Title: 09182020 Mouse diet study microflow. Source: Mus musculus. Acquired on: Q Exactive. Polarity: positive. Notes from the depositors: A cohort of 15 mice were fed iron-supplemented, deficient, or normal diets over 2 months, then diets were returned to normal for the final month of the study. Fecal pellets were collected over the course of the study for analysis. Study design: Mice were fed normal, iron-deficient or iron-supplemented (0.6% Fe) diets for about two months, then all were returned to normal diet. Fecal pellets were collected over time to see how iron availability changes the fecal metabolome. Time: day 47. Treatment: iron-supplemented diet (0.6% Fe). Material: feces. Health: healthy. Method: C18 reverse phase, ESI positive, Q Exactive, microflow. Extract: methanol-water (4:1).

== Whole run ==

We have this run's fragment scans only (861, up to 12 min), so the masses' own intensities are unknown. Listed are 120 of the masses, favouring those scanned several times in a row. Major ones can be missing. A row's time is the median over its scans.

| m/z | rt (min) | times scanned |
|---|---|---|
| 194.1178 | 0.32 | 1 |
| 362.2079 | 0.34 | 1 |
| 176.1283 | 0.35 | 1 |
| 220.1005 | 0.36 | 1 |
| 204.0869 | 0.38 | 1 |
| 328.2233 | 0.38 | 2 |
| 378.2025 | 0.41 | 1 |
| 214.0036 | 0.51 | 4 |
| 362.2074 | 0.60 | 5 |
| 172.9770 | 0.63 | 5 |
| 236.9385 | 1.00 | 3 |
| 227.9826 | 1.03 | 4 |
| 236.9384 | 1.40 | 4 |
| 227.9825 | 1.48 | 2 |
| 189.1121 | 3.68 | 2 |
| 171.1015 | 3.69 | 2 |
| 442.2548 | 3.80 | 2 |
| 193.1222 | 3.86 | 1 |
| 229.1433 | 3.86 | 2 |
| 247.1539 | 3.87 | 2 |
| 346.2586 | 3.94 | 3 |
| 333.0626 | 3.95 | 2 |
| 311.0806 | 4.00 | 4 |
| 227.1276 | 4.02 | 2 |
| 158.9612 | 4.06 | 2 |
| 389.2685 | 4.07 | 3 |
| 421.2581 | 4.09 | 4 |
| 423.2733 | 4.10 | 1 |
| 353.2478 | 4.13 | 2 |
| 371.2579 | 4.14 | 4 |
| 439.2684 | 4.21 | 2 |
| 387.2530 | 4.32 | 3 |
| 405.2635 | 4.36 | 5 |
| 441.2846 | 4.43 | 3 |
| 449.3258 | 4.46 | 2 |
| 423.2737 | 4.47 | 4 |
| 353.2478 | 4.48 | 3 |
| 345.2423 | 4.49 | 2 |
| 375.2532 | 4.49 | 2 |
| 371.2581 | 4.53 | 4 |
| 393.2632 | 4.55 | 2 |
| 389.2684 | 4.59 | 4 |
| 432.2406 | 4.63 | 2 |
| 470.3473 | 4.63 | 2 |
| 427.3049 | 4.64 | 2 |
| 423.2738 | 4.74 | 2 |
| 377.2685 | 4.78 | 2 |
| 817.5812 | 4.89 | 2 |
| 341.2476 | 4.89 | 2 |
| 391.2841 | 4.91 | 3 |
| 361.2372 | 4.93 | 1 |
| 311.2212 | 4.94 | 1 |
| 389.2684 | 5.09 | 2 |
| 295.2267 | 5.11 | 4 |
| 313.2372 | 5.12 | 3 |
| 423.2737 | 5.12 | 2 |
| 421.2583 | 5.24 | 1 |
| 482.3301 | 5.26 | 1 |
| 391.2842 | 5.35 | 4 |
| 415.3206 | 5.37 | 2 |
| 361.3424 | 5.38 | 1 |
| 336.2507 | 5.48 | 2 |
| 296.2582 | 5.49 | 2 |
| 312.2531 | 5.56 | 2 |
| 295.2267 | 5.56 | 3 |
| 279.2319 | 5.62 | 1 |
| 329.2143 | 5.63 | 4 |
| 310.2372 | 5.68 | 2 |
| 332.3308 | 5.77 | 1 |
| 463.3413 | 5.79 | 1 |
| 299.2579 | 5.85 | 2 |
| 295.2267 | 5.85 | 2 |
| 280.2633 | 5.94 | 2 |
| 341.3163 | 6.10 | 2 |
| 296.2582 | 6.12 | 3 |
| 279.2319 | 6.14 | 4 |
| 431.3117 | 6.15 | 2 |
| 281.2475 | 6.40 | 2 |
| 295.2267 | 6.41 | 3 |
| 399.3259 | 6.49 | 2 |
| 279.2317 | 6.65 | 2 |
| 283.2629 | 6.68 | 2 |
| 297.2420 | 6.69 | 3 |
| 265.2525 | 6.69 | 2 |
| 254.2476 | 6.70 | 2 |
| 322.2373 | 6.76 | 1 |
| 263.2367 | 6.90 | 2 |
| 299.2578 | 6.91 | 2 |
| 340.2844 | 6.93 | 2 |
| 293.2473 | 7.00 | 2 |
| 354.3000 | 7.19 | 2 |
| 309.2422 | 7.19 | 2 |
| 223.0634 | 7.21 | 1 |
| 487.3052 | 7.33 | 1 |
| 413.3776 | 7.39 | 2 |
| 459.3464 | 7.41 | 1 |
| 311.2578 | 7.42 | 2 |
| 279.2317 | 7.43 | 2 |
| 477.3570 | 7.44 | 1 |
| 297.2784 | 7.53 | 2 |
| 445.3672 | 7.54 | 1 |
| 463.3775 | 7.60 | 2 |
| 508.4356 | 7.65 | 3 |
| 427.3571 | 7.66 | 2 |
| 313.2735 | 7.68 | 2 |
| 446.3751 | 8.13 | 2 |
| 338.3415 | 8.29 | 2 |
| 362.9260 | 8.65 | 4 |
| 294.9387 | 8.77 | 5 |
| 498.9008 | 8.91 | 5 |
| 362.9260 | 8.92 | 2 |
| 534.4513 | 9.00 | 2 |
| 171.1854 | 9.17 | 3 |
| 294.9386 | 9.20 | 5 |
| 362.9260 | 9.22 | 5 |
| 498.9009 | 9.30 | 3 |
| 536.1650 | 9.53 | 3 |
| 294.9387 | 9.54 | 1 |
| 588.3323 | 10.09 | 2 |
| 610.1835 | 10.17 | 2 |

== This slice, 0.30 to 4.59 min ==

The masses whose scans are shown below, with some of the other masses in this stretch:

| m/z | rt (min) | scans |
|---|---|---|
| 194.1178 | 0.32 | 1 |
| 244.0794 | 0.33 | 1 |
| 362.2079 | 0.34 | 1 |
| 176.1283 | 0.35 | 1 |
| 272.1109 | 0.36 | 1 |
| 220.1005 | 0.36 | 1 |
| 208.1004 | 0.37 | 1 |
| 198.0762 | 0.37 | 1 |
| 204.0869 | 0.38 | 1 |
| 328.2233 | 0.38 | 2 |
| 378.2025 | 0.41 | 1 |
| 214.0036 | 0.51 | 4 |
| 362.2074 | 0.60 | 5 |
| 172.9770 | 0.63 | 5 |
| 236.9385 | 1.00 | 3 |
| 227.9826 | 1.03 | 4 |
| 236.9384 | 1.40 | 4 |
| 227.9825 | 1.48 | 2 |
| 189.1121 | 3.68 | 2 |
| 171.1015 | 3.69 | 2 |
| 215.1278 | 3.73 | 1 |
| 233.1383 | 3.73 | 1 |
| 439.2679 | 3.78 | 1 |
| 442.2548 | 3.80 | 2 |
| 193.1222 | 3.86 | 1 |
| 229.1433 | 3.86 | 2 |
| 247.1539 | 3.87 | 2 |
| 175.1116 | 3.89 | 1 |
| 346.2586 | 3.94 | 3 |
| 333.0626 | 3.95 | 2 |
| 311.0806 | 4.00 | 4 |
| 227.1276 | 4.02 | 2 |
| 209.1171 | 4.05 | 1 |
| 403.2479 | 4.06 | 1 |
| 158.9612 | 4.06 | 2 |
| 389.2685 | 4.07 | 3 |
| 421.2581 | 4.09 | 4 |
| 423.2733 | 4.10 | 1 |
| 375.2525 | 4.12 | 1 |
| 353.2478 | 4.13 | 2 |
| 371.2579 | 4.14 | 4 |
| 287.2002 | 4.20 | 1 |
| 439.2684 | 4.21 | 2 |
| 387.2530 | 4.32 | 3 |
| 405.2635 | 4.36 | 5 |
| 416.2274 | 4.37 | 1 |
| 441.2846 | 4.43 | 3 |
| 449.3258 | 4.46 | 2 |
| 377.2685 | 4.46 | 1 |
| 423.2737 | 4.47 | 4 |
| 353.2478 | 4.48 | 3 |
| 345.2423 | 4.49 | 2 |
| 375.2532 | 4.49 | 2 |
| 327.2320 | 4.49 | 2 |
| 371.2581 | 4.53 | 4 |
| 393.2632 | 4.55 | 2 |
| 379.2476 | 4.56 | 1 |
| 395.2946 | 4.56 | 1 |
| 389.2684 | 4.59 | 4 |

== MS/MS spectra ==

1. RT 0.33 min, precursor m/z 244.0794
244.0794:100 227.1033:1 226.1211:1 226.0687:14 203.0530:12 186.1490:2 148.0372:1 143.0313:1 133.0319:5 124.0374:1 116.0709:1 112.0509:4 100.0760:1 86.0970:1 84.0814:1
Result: C8H15NNaO6+; most likely C8H15NO6 as [M+Na]+. No structure assigned. Confidence 0.96. Class: Organooxygen compounds.
Peaks: m/z 244.0794 precursor; m/z 226.0687 C8H13NNaO5+ loss of H2O; m/z 203.0530 C6H12NaO6+ loss of C2H3N; m/z 143.0313 C4H8NaO4+; m/z 124.0374 C4H7NNaO2+; m/z 116.0709 C5H10NO2+; m/z 100.0760 C5H10NO+; m/z 86.0970 C5H12N+; m/z 84.0814 C5H10N+
Possible structures for C8H15NO6 [M+Na]+ (probability): 0.23 N-Acetyl-D-Mannosamine, CC(=O)NC(C=O)C(O)C(O)C(O)CO; 0.05 N-acetylglucosamine, CC(=O)NC1C(O)OC(CO)C(O)C1O; 0.72 something else

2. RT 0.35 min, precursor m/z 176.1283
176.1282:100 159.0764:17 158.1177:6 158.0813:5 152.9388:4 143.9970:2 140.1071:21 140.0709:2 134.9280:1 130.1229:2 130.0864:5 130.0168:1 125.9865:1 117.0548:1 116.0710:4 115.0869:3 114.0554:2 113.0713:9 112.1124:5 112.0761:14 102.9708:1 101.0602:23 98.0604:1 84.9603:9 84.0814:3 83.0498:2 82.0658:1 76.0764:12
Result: C8H18NO3+; most likely C8H17NO3 as [M+H]+. No structure assigned. Confidence 0.96.
Peaks: m/z 176.1282 precursor; m/z 158.1177 C8H16NO2+ loss of H2O; m/z 140.1071 C8H14NO+ loss of 2 H2O; m/z 130.1229 C7H16NO+ loss of CH2O2; m/z 130.0864 C6H12NO2+ loss of C2H6O; m/z 117.0548 C5H9O3+ loss of C3H9N; m/z 116.0710 C5H10NO2+ loss of C3H8O; m/z 114.0554 C5H8NO2+; m/z 112.1124 C7H14N+ loss of CH2O2 + H2O; m/z 112.0761 C6H10NO+; m/z 101.0602 C5H9O2+ loss of C3H9NO; m/z 98.0604 C5H8NO+; m/z 84.0814 C5H10N+ loss of C3H8O3; m/z 83.0498 C5H7O+; m/z 82.0658 C5H8N+; m/z 76.0764 C3H10NO+
Possible structures for C8H17NO3 [M+H]+ (probability): 0.15 5-(3-hydroxypropylamino)pentanoic acid, O=C(O)CCCCNCCCO; 0.85 something else

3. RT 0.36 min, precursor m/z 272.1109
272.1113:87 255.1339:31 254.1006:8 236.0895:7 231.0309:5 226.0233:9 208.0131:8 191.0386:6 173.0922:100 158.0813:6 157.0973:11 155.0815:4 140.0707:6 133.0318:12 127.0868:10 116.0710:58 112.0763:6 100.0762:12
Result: By mass alone: 158.0813 C7H12NO3+, 127.0868 C6H11N2O+, 116.0710 C5H10NO2+, 112.0763 C6H10NO+, 100.0762 C5H10NO+.

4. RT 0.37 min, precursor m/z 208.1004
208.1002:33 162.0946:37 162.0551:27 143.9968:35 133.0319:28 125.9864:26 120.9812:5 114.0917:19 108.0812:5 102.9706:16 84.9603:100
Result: Tentative composition C8H18NO3S+. The call may need more than this one scan. Some main peaks are unassigned, so the spectrum may be mixed.

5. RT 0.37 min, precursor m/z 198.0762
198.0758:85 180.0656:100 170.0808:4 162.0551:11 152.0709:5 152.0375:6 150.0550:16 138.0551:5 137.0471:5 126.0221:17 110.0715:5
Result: The ion is C9H12NO4+. Confidence 1.00.
Peaks: m/z 198.0758 precursor; m/z 180.0656 C9H10NO3+ loss of H2O; m/z 170.0808 C8H12NO3+ loss of CO; m/z 162.0551 C9H8NO2+ loss of 2 H2O; m/z 152.0709 C8H10NO2+ loss of CH2O2; m/z 150.0550 C8H8NO2+ loss of CH4O2; m/z 138.0551 C7H8NO2+ loss of C2H4O2

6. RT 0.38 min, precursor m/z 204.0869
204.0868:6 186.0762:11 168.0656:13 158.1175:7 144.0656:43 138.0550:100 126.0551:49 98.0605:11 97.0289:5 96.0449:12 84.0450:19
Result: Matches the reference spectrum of N-acetylglucosamine. Formula C8H15NO6, ion [M+H-H2O]+, structure C1(O)C(O)C(CO)OC(O)C1N=C(C)O. Alternative with the same formula: N-Acetyl-D-Mannosamine (CC(=O)NC(C=O)C(O)C(O)C(O)CO).
Peaks: m/z 204.0868 precursor; m/z 186.0762 C8H12NO4+ loss of H2O; m/z 168.0656 C8H10NO3+ loss of 2 H2O; m/z 144.0656 C6H10NO3+ loss of C2H4O2; m/z 138.0550 C7H8NO2+; m/z 126.0551 C6H8NO2+ loss of C2H6O3; m/z 98.0605 C5H8NO+; m/z 97.0289 C5H5O2+; m/z 96.0449 C5H6NO+; m/z 84.0450 C4H6NO+

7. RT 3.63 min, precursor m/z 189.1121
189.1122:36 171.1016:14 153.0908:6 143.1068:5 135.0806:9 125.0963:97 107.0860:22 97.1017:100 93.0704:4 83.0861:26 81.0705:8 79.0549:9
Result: Neutral formula C9H16O4 ([M+H]+); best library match Azelaic acid, SMILES C(CCCCCCC(=O)O)C(=O)O. Shorthand FA 9:1;O2.
Peaks: m/z 189.1122 precursor; m/z 171.1016 C9H15O3+ loss of H2O; m/z 153.0908 C9H13O2+ loss of 2 H2O; m/z 143.1068 C8H15O2+ loss of CH2O2; m/z 135.0806 C9H11O+ loss of 3 H2O; m/z 125.0963 C8H13O+ loss of CH2O2 + H2O; m/z 107.0860 C8H11+; m/z 97.1017 C7H13+ loss of C2H4O4; m/z 93.0704 C7H9+; m/z 83.0861 C6H11+; m/z 81.0705 C6H9+; m/z 79.0549 C6H7+

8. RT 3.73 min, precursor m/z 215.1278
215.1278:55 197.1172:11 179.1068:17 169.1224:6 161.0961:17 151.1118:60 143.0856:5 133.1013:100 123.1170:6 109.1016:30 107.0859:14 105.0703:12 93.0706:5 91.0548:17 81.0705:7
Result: Tentative: 2-Undecenedioic acid (C11H18O4, [M+H]+), O=C(O)C=CCCCCCCCC(=O)O, or a close isomer. Lipid shorthand: FA 11:2;O2.
Peaks: m/z 215.1278 precursor; m/z 151.1118 C10H15O+ loss of CH2O2 + H2O; m/z 123.1170 C9H15+ loss of C2H4O4; m/z 109.1016 C8H13+; m/z 107.0859 C8H11+; m/z 105.0703 C8H9+; m/z 93.0706 C7H9+; m/z 91.0548 C7H7+; m/z 81.0705 C6H9+

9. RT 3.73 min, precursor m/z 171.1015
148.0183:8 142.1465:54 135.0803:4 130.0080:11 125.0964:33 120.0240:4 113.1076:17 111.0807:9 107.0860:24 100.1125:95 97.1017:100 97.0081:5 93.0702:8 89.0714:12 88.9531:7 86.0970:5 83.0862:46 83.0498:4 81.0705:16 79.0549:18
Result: Comes out with scan 7, and together they fit one molecule, C9H16O4, as [M+H]+ there and [M+H-H2O]+ here. That would make the ion C9H15O3+.
Peaks: m/z 135.0803 C9H11O+ loss of 2 H2O; m/z 125.0964 C8H13O+ loss of CH2O2; m/z 111.0807 C7H11O+ loss of C2H4O2; m/z 107.0860 C8H11+ loss of CH2O2 + H2O; m/z 97.1017 C7H13+ loss of C2H2O3; m/z 93.0702 C7H9+ loss of C2H6O3; m/z 83.0862 C6H11+ loss of C3H4O3; m/z 83.0498 C5H7O+ loss of C4H8O2; m/z 81.0705 C6H9+ loss of C3H6O3; m/z 79.0549 C6H7+ loss of C3H8O3
Possible structures (probability): 0.21 Azelaic acid, O=C(O)CCCCCCCC(=O)O as [M+H-H2O]+; 0.06 oxecane-2,10-dione, O=C1CCCCCCCC(=O)O1 as [M+H]+; 0.73 something else

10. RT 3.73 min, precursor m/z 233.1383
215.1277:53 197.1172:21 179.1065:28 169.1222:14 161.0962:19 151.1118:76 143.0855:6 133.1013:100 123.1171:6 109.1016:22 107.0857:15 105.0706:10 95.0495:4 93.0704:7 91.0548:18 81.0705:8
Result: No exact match. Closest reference: Hydroxysebacic acid, O=C(O)CCCCCCC(O)CC(=O)O ([M+H]+ 219.1227), shifted by +14.0157 (+CH2). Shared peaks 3, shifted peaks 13. Formula C11H20O5, [M+H]+. Probably one more CH2 (methylated form or homolog); the site is not known. The scaffold is a hypothesis.
Peaks: m/z 215.1277 C11H19O4+ loss of H2O; m/z 197.1172 C11H17O3+ loss of 2 H2O; m/z 179.1065 C11H15O2+ loss of 3 H2O; m/z 169.1222 C10H17O2+ loss of CH2O2 + H2O; m/z 161.0962 C11H13O+; m/z 151.1118 C10H15O+; m/z 123.1171 C9H15+; m/z 109.1016 C8H13+; m/z 107.0857 C8H11+; m/z 105.0706 C8H9+; m/z 95.0495 C6H7O+; m/z 93.0704 C7H9+; m/z 91.0548 C7H7+; m/z 81.0705 C6H9+

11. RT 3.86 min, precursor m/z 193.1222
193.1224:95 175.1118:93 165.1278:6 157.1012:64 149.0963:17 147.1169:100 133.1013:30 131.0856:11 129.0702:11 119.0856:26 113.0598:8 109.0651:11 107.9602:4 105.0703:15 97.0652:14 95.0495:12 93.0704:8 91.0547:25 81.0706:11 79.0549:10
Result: The ion is C12H17O2+. Confidence 1.00.
Peaks: m/z 193.1224 precursor; m/z 175.1118 C12H15O+ loss of H2O; m/z 165.1278 C11H17O+ loss of CO; m/z 157.1012 C12H13+ loss of 2 H2O; m/z 149.0963 C10H13O+ loss of C2H4O; m/z 131.0856 C10H11+ loss of C2H6O2; m/z 129.0702 C10H9+; m/z 119.0856 C9H11+ loss of C3H6O2; m/z 113.0598 C6H9O2+ loss of C6H8; m/z 109.0651 C7H9O+ loss of C5H8O; m/z 105.0703 C8H9+ loss of C4H8O2; m/z 97.0652 C6H9O+ loss of C6H8O; m/z 95.0495 C6H7O+ loss of C6H10O; m/z 93.0704 C7H9+; m/z 91.0547 C7H7+; m/z 81.0706 C6H9+; m/z 79.0549 C6H7+

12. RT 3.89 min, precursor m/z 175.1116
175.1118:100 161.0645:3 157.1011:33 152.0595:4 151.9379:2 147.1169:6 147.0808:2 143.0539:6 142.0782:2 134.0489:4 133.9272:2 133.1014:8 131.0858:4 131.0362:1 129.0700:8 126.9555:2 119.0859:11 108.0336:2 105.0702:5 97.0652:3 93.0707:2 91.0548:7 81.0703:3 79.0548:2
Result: The ion is C12H15O+. Possibly formed in the source. Confidence 1.00.
Peaks: m/z 175.1118 precursor; m/z 157.1011 C12H13+ loss of H2O; m/z 147.0808 C10H11O+ loss of C2H4; m/z 131.0858 C10H11+ loss of C2H4O; m/z 129.0700 C10H9+ loss of C2H6O; m/z 119.0859 C9H11+ loss of C3H4O; m/z 105.0702 C8H9+ loss of C4H6O; m/z 97.0652 C6H9O+ loss of C6H6; m/z 93.0707 C7H9+ loss of C5H6O; m/z 91.0548 C7H7+ loss of C5H8O; m/z 81.0703 C6H9+ loss of C6H6O; m/z 79.0548 C6H7+ loss of C6H8O

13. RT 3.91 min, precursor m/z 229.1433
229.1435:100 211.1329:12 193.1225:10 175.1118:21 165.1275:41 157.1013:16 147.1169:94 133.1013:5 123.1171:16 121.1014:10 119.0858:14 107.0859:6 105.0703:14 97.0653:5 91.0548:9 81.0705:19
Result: [M+H]+ of C12H20O4. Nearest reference: FA 12:2;O2; the fit is partial.
Peaks: m/z 229.1435 precursor; m/z 193.1225 C12H17O2+ loss of 2 H2O; m/z 175.1118 C12H15O+ loss of 3 H2O; m/z 165.1275 C11H17O+ loss of CH2O2 + H2O; m/z 157.1013 C12H13+; m/z 123.1171 C9H15+; m/z 119.0858 C9H11+; m/z 107.0859 C8H11+; m/z 105.0703 C8H9+; m/z 97.0653 C6H9O+; m/z 91.0548 C7H7+; m/z 81.0705 C6H9+

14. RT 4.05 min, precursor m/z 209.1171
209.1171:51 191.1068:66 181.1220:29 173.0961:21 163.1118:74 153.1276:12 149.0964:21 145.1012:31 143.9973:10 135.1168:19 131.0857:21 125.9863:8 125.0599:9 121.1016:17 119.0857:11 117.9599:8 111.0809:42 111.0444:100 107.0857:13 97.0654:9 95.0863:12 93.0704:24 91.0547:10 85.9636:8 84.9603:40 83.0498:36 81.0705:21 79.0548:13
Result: The ion is C12H17O3+. Confidence 1.00.
Peaks: m/z 209.1171 precursor; m/z 191.1068 C12H15O2+ loss of H2O; m/z 181.1220 C11H17O2+ loss of CO; m/z 173.0961 C12H13O+ loss of 2 H2O; m/z 163.1118 C11H15O+ loss of CH2O2; m/z 153.1276 C10H17O+ loss of C2O2; m/z 149.0964 C10H13O+ loss of C2H4O2; m/z 145.1012 C11H13+ loss of CH2O2 + H2O; m/z 131.0857 C10H11+ loss of C2H6O3; m/z 125.0599 C7H9O2+ loss of C5H8O; m/z 119.0857 C9H11+ loss of C3H6O3; m/z 111.0809 C7H11O+ loss of C5H6O2; m/z 111.0444 C6H7O2+ loss of C6H10O; m/z 107.0857 C8H11+; m/z 97.0654 C6H9O+; m/z 95.0863 C7H11+; m/z 93.0704 C7H9+; m/z 91.0547 C7H7+; m/z 83.0498 C5H7O+; m/z 81.0705 C6H9+; m/z 79.0548 C6H7+

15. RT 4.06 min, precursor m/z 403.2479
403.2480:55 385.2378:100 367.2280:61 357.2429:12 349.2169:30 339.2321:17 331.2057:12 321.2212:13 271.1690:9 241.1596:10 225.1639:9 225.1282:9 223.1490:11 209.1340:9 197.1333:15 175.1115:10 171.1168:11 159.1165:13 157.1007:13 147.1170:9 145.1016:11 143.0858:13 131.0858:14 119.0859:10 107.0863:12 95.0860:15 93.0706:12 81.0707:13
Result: The ion is C24H35O5+. Confidence 1.00.
Peaks: m/z 403.2480 precursor; m/z 385.2378 C24H33O4+ loss of H2O; m/z 367.2280 C24H31O3+ loss of 2 H2O; m/z 357.2429 C23H33O3+ loss of CH2O2; m/z 349.2169 C24H29O2+ loss of 3 H2O; m/z 339.2321 C23H31O2+ loss of CH2O2 + H2O; m/z 331.2057 C24H27O+; m/z 321.2212 C23H29O+; m/z 271.1690 C18H23O2+; m/z 241.1596 C17H21O+; m/z 225.1639 C17H21+; m/z 225.1282 C16H17O+; m/z 223.1490 C17H19+; m/z 197.1333 C15H17+; m/z 175.1115 C12H15O+; m/z 171.1168 C13H15+; m/z 159.1165 C12H15+; m/z 157.1007 C12H13+; m/z 145.1016 C11H13+; m/z 143.0858 C11H11+; m/z 131.0858 C10H11+; m/z 119.0859 C9H11+; m/z 107.0863 C8H11+; m/z 95.0860 C7H11+; m/z 93.0706 C7H9+; m/z 81.0707 C6H9+

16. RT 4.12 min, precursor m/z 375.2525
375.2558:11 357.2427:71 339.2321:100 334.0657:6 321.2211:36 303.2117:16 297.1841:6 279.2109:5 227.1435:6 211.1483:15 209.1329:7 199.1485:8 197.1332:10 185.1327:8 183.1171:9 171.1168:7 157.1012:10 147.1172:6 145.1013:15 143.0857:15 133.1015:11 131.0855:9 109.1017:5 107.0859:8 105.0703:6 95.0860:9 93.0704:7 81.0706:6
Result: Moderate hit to Digitoxigenin, CC12CCC(O)CC1CCC1C2CCC2(C)C(C3=CC(=O)OC3)CCC12O; C23H34O4 as [M+H]+. The formula is firmer than the structure.
Peaks: m/z 375.2558 precursor; m/z 357.2427 C23H33O3+ loss of H2O; m/z 339.2321 C23H31O2+ loss of 2 H2O; m/z 321.2211 C23H29O+ loss of 3 H2O; m/z 279.2109 C21H27+; m/z 227.1435 C16H19O+; m/z 199.1485 C15H19+; m/z 197.1332 C15H17+; m/z 185.1327 C14H17+; m/z 183.1171 C14H15+; m/z 171.1168 C13H15+; m/z 157.1012 C12H13+; m/z 145.1013 C11H13+; m/z 143.0857 C11H11+; m/z 131.0855 C10H11+; m/z 107.0859 C8H11+; m/z 105.0703 C8H9+; m/z 95.0860 C7H11+; m/z 93.0704 C7H9+; m/z 81.0706 C6H9+

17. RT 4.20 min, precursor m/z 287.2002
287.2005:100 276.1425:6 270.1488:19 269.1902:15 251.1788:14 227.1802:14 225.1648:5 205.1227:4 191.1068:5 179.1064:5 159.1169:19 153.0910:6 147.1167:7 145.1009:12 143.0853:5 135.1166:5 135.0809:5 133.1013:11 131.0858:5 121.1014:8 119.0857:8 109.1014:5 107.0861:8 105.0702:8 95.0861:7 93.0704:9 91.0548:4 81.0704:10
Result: The ion is C19H27O2+. Confidence 1.00.
Peaks: m/z 287.2005 precursor; m/z 269.1902 C19H25O+ loss of H2O; m/z 227.1802 C17H23+ loss of C2H4O2; m/z 225.1648 C17H21+ loss of C2H6O2; m/z 205.1227 C13H17O2+ loss of C6H10; m/z 191.1068 C12H15O2+ loss of C7H12; m/z 179.1064 C11H15O2+; m/z 159.1169 C12H15+; m/z 153.0910 C9H13O2+; m/z 145.1009 C11H13+; m/z 143.0853 C11H11+; m/z 135.0809 C9H11O+; m/z 131.0858 C10H11+; m/z 119.0857 C9H11+; m/z 109.1014 C8H13+; m/z 107.0861 C8H11+; m/z 105.0702 C8H9+; m/z 95.0861 C7H11+; m/z 93.0704 C7H9+; m/z 91.0548 C7H7+; m/z 81.0704 C6H9+
Possible structures for C19H26O2 [M+H]+ (probability): 0.06 CC12CCC3C(CC=C4CCCCC43C)C1CC(=O)C2=O; 0.04 CC12CCC3C(CC=C4CCCC(=O)C43C)C1CCC2=O; 0.90 something else

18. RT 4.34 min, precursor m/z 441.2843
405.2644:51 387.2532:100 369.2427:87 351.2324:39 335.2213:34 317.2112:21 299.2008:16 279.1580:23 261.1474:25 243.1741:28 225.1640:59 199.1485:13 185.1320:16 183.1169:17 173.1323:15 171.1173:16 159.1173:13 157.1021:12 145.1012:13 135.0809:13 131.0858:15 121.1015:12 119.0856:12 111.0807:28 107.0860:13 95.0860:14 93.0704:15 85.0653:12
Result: Tentative composition C24H41O7+. Confidence 0.69. Class: Steroids and steroid derivatives.
Peaks: m/z 405.2644 C24H37O5+ loss of 2 H2O; m/z 387.2532 C24H35O4+ loss of 3 H2O; m/z 369.2427 C24H33O3+; m/z 351.2324 C24H31O2+; m/z 225.1640 C17H21+; m/z 199.1485 C15H19+; m/z 185.1320 C14H17+; m/z 183.1169 C14H15+; m/z 173.1323 C13H17+; m/z 171.1173 C13H15+; m/z 159.1173 C12H15+; m/z 157.1021 C12H13+; m/z 145.1012 C11H13+; m/z 135.0809 C9H11O+; m/z 131.0858 C10H11+; m/z 119.0856 C9H11+; m/z 111.0807 C7H11O+; m/z 107.0860 C8H11+; m/z 95.0860 C7H11+; m/z 93.0704 C7H9+; m/z 85.0653 C5H9O+

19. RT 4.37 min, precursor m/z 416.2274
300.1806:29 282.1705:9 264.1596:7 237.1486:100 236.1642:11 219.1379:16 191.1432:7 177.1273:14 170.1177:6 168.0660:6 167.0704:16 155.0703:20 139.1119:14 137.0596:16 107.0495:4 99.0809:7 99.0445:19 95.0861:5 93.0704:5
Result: Tentative composition C20H34NO8+. Confidence 0.69.
Peaks: m/z 300.1806 C15H26NO5+; m/z 282.1705 C15H24NO4+; m/z 264.1596 C15H22NO3+; m/z 237.1486 C14H21O3+; m/z 236.1642 C14H22NO2+; m/z 219.1379 C14H19O2+; m/z 191.1432 C13H19O+; m/z 177.1273 C12H17O+; m/z 170.1177 C9H16NO2+; m/z 168.0660 C8H10NO3+; m/z 167.0704 C9H11O3+; m/z 155.0703 C8H11O3+; m/z 139.1119 C9H15O+; m/z 137.0596 C8H9O2+; m/z 107.0495 C7H7O+; m/z 99.0809 C6H11O+; m/z 99.0445 C5H7O2+; m/z 95.0861 C7H11+; m/z 93.0704 C7H9+

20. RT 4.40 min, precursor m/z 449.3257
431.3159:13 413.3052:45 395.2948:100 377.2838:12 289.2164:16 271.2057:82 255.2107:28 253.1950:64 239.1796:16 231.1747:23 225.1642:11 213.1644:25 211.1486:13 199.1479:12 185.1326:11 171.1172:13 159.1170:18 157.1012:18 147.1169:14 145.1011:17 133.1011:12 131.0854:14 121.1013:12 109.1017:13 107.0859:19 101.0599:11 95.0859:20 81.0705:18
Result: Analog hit: 2b-Hydroxycholate | CC(CCC(=O)O)C1CCC2C3C(O)CC4CC(O)C(O)CC4(C)C3CC(O)C12C | [M+H-H2O]+ | delta +42.0470 | +C3H6. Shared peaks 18, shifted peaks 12. That gives C27H45O5+. Treat the relationship as a lead only.
Peaks: m/z 413.3052 C27H41O3+ loss of 2 H2O; m/z 395.2948 C27H39O2+ loss of 3 H2O; m/z 377.2838 C27H37O+; m/z 289.2164 C19H29O2+; m/z 271.2057 C19H27O+; m/z 255.2107 C19H27+; m/z 239.1796 C18H23+; m/z 225.1642 C17H21+; m/z 213.1644 C16H21+; m/z 211.1486 C16H19+; m/z 199.1479 C15H19+; m/z 185.1326 C14H17+; m/z 171.1172 C13H15+; m/z 159.1170 C12H15+; m/z 157.1012 C12H13+; m/z 145.1011 C11H13+; m/z 131.0854 C10H11+; m/z 107.0859 C8H11+; m/z 95.0859 C7H11+

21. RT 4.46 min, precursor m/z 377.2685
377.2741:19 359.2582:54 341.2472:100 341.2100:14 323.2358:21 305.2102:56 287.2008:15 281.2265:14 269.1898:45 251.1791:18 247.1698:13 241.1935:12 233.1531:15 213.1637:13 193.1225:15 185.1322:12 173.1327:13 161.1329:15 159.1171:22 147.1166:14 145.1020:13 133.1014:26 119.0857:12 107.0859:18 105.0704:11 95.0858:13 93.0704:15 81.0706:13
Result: The ion is C23H37O4+. Confidence 0.99.
Peaks: m/z 359.2582 C23H35O3+ loss of H2O; m/z 287.2008 C19H27O2+ loss of C4H10O2; m/z 281.2265 C21H29+; m/z 247.1698 C16H23O2+; m/z 213.1637 C16H21+; m/z 193.1225 C12H17O2+; m/z 185.1322 C14H17+; m/z 173.1327 C13H17+; m/z 161.1329 C12H17+; m/z 159.1171 C12H15+; m/z 145.1020 C11H13+; m/z 119.0857 C9H11+; m/z 107.0859 C8H11+; m/z 105.0704 C8H9+; m/z 95.0858 C7H11+; m/z 93.0704 C7H9+; m/z 81.0706 C6H9+

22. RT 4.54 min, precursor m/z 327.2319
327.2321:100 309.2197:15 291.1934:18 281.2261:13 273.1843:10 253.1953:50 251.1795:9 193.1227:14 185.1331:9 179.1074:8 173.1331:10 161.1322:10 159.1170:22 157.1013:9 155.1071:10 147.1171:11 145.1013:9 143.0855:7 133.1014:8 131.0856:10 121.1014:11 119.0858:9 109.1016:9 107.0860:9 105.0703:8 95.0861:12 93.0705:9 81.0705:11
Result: The ion is C22H31O2+. Confidence 0.99.
Peaks: m/z 327.2321 precursor; m/z 281.2261 C21H29+ loss of CH2O2; m/z 253.1953 C19H25+ loss of C3H6O2; m/z 251.1795 C19H23+ loss of C3H8O2; m/z 193.1227 C12H17O2+; m/z 185.1331 C14H17+; m/z 179.1074 C11H15O2+; m/z 173.1331 C13H17+; m/z 161.1322 C12H17+; m/z 159.1170 C12H15+; m/z 157.1013 C12H13+; m/z 155.1071 C9H15O2+; m/z 145.1013 C11H13+; m/z 143.0855 C11H11+; m/z 131.0856 C10H11+; m/z 119.0858 C9H11+; m/z 109.1016 C8H13+; m/z 107.0860 C8H11+; m/z 105.0703 C8H9+; m/z 95.0861 C7H11+; m/z 93.0705 C7H9+; m/z 81.0705 C6H9+

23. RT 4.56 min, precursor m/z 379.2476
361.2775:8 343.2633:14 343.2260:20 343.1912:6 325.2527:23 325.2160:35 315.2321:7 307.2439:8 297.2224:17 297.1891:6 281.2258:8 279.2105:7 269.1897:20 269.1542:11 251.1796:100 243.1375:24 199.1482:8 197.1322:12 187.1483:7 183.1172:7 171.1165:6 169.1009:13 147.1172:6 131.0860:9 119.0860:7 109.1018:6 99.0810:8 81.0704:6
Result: The ion is C22H35O5+. Confidence 0.99. Class: Steroids and steroid derivatives.
Peaks: m/z 325.2160 C22H29O2+ loss of 3 H2O; m/z 315.2321 C21H31O2+ loss of CH2O2 + H2O; m/z 297.2224 C21H29O+; m/z 279.2105 C21H27+; m/z 269.1897 C19H25O+; m/z 251.1796 C19H23+; m/z 199.1482 C15H19+; m/z 197.1322 C15H17+; m/z 187.1483 C14H19+; m/z 183.1172 C14H15+; m/z 171.1165 C13H15+; m/z 169.1009 C13H13+; m/z 131.0860 C10H11+; m/z 119.0860 C9H11+; m/z 109.1018 C8H13+; m/z 99.0810 C6H11O+; m/z 81.0704 C6H9+

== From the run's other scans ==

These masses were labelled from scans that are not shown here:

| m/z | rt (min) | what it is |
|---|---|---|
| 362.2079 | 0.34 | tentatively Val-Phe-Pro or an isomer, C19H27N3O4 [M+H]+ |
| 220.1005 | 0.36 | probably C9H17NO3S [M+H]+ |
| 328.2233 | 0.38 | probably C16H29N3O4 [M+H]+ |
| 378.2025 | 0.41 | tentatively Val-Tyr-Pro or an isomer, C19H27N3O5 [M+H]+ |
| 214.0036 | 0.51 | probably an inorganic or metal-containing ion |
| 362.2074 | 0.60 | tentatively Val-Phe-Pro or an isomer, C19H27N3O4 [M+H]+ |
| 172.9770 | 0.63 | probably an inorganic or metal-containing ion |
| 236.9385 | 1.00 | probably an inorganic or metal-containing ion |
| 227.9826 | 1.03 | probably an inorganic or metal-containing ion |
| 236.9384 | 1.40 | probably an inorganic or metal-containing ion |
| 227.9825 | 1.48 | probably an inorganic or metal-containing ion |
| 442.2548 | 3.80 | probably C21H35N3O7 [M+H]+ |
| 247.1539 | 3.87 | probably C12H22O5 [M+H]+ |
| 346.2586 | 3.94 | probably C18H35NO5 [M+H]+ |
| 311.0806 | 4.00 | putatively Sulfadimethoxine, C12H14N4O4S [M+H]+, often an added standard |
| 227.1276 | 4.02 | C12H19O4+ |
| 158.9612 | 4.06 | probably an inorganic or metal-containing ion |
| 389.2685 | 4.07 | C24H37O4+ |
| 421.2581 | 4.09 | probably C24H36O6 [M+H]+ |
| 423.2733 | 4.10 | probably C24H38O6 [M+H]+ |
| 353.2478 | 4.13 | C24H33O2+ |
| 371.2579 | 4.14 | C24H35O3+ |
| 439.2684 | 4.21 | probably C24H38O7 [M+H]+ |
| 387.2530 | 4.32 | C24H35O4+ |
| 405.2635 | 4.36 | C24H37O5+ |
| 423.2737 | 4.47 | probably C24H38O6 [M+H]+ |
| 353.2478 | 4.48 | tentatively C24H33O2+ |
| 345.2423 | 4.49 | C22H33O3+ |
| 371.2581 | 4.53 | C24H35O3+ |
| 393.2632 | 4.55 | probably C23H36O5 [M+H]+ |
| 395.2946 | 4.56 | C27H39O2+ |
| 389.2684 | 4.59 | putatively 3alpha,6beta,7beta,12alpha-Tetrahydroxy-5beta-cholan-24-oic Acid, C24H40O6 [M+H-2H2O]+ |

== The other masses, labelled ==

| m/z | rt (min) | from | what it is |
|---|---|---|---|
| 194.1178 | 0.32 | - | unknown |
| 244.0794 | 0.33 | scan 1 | probably C8H15NO6 [M+Na]+ |
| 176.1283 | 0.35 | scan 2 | probably C8H17NO3 [M+H]+ |
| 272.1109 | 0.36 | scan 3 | unknown |
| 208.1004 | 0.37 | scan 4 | tentatively C8H18NO3S+ (the spectrum may be mixed) |
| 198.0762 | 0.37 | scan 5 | C9H12NO4+ |
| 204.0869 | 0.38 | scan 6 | putatively N-acetylglucosamine or an isomer, C8H15NO6 [M+H-H2O]+ |
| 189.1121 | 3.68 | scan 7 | putatively Azelaic acid, C9H16O4 [M+H]+ |
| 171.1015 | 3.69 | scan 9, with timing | probably [M+H-H2O]+ of the molecule that gives 189.1121 (putatively Azelaic acid) |
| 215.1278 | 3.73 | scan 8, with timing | tentatively 2-Undecenedioic acid or an isomer, C11H18O4 [M+H]+, though it may just be [M+H-H2O]+ of the molecule that gives 233.1383 (C11H20O5) |
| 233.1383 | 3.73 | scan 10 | probably C11H20O5 [M+H]+ |
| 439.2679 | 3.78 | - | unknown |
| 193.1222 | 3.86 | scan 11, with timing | probably [M+H-2H2O]+ of the molecule that gives 229.1433 (tentatively FA 12:2;O2 or an isomer) |
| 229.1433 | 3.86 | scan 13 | tentatively FA 12:2;O2 or an isomer, C12H20O4 [M+H]+ |
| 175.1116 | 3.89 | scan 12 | C12H15O+ |
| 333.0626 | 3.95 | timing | probably [M+Na]+ of the molecule that gives 311.0806 (putatively Sulfadimethoxine), often an added standard |
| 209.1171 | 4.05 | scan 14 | C12H17O3+ |
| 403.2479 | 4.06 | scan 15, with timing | probably [M+H-H2O]+ of the molecule that gives 421.2581 (C24H36O6) |
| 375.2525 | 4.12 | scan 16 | tentatively Digitoxigenin or an isomer, C23H34O4 [M+H]+ |
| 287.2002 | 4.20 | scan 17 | C19H27O2+ |
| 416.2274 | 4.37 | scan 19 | tentatively C20H34NO8+ |
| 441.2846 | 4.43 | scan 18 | tentatively C24H41O7+ |
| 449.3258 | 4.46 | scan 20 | C27H45O5+ |
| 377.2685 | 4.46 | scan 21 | C23H37O4+ |
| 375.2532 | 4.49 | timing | probably [M+H-H2O]+ of the molecule that gives 393.2632 (C23H36O5) |
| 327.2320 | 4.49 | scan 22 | C22H31O2+ |
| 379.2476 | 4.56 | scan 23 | C22H35O5+ |

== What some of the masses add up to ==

- At 3.68 min, 2 masses probably come from one molecule, putatively Azelaic acid (C9H16O4): 189.1121 [M+H]+ and 171.1015 [M+H-H2O]+.
- At 3.86 min, 2 masses probably come from one molecule, tentatively FA 12:2;O2 or an isomer (C12H20O4): 229.1433 [M+H]+ and 193.1222 [M+H-2H2O]+.
- At 4.00 min, 2 masses probably come from one molecule, putatively Sulfadimethoxine (C12H14N4O4S), often an added standard: 311.0806 [M+H]+ and 333.0626 [M+Na]+.
- At 4.09 min, 2 masses probably come from one molecule, C24H36O6: 421.2581 [M+H]+ and 403.2479 [M+H-H2O]+.
- At 4.55 min, 2 masses probably come from one molecule, C23H36O5: 393.2632 [M+H]+ and 375.2532 [M+H-H2O]+.